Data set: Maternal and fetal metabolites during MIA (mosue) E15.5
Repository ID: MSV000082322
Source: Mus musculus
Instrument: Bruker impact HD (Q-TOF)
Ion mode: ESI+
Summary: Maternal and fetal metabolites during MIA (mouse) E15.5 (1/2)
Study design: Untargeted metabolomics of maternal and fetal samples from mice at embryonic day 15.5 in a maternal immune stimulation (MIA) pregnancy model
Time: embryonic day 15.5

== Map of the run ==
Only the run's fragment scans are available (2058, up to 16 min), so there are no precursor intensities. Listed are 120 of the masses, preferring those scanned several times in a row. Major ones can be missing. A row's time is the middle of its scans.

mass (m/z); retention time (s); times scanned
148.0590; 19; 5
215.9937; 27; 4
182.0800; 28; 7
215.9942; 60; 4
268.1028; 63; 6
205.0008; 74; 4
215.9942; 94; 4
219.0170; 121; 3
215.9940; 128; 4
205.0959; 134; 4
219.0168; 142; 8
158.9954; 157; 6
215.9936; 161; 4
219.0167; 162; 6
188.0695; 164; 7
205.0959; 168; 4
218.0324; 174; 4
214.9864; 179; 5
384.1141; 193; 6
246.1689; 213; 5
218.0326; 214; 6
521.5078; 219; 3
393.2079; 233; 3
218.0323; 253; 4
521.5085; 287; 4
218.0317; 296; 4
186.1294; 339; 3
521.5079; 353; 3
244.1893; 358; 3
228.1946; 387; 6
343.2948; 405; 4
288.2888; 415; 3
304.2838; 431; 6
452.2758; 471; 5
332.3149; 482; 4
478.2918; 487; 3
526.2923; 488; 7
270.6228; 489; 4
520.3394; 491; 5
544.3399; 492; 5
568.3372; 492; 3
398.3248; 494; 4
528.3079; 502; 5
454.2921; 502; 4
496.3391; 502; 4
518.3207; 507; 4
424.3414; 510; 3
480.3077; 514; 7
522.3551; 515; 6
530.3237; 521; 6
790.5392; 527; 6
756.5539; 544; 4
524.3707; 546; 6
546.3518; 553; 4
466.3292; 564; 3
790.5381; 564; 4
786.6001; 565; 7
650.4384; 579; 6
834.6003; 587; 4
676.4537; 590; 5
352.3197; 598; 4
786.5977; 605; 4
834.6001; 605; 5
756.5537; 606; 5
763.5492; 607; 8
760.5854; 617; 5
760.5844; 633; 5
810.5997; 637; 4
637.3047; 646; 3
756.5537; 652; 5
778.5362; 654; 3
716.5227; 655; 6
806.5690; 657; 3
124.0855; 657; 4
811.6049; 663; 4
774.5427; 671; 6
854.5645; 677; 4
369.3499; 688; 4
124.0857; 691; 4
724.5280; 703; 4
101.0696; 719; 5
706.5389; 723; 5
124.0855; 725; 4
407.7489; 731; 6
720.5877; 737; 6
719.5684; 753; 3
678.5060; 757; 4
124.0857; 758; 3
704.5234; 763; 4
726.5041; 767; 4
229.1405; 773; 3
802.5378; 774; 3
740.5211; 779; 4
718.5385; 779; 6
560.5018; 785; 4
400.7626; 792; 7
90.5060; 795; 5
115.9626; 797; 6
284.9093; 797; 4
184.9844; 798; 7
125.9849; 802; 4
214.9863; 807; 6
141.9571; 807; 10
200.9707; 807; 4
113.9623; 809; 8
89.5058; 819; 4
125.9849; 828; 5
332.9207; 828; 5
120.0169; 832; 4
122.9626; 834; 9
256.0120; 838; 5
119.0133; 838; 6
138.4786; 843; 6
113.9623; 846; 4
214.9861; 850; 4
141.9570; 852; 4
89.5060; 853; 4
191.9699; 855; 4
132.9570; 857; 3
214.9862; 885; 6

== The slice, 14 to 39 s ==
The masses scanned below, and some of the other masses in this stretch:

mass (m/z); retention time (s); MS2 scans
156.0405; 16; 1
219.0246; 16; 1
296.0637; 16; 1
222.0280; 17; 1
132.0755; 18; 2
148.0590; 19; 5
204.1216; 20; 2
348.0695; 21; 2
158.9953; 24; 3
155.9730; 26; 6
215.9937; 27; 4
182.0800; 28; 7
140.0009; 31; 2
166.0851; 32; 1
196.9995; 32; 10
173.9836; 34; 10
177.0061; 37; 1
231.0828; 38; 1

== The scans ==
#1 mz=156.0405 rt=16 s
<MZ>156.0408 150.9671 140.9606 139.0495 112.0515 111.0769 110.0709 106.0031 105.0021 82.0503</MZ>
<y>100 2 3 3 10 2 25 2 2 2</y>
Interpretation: Neutral losses: CO2 to 112.0515. Formula: undetermined. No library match.

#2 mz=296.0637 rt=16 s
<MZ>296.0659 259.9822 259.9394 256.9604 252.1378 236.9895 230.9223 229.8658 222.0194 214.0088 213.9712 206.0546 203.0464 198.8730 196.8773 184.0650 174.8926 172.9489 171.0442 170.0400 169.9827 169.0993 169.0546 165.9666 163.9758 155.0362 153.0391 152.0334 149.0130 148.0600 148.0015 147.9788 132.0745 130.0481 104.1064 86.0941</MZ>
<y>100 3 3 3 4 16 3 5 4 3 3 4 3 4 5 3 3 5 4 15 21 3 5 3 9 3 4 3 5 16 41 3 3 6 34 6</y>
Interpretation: Neutral losses: C3H9N to 236.9895. Formula: undetermined. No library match.

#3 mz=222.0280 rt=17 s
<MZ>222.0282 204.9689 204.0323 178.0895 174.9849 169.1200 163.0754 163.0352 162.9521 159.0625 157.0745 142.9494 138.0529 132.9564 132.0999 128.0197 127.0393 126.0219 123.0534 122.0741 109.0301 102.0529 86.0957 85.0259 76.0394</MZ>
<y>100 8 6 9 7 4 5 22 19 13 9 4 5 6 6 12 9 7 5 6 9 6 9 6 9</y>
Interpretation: Ion formula probably C5H14KNO4P+. This scan alone may not settle the call.

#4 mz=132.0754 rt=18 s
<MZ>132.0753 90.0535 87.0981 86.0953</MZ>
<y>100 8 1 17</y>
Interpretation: Composition C4H10N3O2+; not identified further.

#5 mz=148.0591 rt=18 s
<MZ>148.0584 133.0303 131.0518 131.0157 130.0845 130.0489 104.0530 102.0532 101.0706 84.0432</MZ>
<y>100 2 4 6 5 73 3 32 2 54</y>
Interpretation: Fragments: 130.0489 C5H8NO3+, 84.0432 C4H6NO+. Best structure, with high confidence: glutamic acid, NC(CCC(=O)O)C(=O)O (C5H9NO4, [M+H]+). Class: Carboxylic acids and derivatives.
Ranked candidates for C5H9NO4 [M+H]+:
glutamic acid, NC(CCC(=O)O)C(=O)O: 0.95
not listed: 0.05

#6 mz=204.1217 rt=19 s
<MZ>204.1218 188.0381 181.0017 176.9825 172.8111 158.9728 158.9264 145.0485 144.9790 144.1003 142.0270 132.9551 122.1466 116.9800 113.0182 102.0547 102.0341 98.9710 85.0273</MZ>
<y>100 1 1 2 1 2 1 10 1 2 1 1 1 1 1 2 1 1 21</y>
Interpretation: Composition C9H18NO4+; not identified further.

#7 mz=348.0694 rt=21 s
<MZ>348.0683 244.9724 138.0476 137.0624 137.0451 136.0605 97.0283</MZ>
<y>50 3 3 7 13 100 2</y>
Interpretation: [M+H]+ of C10H14N5O7P, probably adenosine 5'-monophosphate, Nc1ncnc2c1ncn2C1OC(COP(=O)(O)O)C(O)C1O. Class: Purine nucleotides.
Ranked candidates for C10H14N5O7P [M+H]+:
adenosine 5'-monophosphate, Nc1ncnc2c1ncn2C1OC(COP(=O)(O)O)C(O)C1O: 0.78
3'-AMP, Nc1ncnc2c1ncn2C1OC(CO)C(OP(=O)(O)O)C1O: 0.03
not listed: 0.19

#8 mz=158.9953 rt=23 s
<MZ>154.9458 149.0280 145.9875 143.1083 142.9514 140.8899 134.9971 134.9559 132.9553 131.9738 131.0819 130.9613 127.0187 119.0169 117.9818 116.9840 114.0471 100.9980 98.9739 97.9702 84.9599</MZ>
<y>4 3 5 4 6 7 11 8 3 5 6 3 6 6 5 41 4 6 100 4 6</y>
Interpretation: Likely inorganic or metal-containing ion.

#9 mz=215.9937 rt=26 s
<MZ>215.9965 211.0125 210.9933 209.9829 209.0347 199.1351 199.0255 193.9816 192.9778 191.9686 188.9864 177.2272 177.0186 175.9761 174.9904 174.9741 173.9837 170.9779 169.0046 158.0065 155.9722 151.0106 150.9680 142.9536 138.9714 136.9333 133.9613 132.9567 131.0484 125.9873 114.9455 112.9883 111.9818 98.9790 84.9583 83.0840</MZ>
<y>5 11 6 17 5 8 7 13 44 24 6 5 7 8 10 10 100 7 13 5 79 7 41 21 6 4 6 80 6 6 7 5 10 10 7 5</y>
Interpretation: Likely inorganic or metal-containing ion.

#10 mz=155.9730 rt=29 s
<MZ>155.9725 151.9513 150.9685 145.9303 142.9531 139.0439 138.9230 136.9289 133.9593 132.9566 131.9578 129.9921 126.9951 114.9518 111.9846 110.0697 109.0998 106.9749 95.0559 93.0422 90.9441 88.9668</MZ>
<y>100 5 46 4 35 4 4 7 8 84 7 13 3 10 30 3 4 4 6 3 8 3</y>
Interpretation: Likely inorganic or metal-containing ion.

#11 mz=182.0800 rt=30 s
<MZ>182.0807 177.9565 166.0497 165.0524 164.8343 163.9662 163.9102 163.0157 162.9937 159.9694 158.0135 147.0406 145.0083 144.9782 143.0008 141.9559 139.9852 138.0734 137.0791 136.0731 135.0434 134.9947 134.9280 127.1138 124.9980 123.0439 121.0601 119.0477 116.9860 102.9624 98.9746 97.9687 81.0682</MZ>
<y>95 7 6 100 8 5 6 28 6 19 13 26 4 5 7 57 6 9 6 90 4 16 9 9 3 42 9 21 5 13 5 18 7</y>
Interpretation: Neutral losses: NH3 to 165.0524, CH2O2 to 136.0731. Composition C9H12NO3+; not identified further. This scan alone may not settle the call.

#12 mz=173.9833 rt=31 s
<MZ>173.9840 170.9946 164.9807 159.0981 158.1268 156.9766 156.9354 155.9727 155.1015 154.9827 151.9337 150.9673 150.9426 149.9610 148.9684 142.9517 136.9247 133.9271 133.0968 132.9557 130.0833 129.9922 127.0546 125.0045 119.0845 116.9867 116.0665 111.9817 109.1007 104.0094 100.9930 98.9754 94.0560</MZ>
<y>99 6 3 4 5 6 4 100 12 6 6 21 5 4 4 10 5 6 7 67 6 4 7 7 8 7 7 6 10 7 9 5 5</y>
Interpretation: Likely inorganic or metal-containing ion.

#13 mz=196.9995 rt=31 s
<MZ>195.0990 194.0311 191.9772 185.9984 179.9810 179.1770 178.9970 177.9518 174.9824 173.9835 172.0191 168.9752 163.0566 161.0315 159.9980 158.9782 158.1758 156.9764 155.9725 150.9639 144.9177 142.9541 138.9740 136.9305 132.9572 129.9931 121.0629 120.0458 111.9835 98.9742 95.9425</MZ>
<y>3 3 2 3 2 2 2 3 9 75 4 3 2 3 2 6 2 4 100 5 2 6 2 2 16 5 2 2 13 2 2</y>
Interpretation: Likely inorganic or metal-containing ion.

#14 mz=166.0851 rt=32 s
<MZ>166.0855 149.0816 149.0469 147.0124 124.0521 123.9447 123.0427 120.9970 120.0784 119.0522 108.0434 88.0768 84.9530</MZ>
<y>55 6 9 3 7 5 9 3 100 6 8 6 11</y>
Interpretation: Neutral losses: CH2O2 to 120.0784. Ion formula probably C9H12NO2+. This scan alone may not settle the call.

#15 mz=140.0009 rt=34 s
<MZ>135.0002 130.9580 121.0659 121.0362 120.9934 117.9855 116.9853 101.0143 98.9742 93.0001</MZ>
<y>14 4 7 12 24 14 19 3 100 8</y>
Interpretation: Likely inorganic or metal-containing ion.

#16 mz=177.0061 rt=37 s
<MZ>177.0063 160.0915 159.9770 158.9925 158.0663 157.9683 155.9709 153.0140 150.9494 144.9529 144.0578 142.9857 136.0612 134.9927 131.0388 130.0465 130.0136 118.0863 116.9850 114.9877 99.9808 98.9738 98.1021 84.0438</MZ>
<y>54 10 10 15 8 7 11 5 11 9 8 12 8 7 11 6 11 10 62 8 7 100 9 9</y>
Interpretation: Likely inorganic or metal-containing ion. This scan alone may not settle the call.

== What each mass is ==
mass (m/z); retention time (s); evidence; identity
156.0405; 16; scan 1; unlabelled
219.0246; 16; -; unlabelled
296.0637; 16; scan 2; unlabelled
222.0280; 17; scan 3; tentatively C5H14KNO4P+
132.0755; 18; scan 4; probably C4H10N3O2+
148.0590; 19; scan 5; glutamic acid, C5H9NO4 [M+H]+
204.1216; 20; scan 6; C9H18NO4+
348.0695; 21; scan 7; likely adenosine 5'-monophosphate, C10H14N5O7P [M+H]+
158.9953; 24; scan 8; probably an inorganic or metal-containing ion
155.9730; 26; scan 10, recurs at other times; probably an inorganic or metal-containing ion (perhaps background, or a peak's tail)
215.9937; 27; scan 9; probably an inorganic or metal-containing ion
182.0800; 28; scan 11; probably C9H12NO3+
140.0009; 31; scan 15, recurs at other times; probably an inorganic or metal-containing ion (perhaps background, or a peak's tail)
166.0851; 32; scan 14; tentatively C9H12NO2+
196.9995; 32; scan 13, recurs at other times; probably an inorganic or metal-containing ion (perhaps background, or a peak's tail)
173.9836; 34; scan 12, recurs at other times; probably an inorganic or metal-containing ion (perhaps background, or a peak's tail)
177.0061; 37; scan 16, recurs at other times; probably an inorganic or metal-containing ion (perhaps background, or a peak's tail)
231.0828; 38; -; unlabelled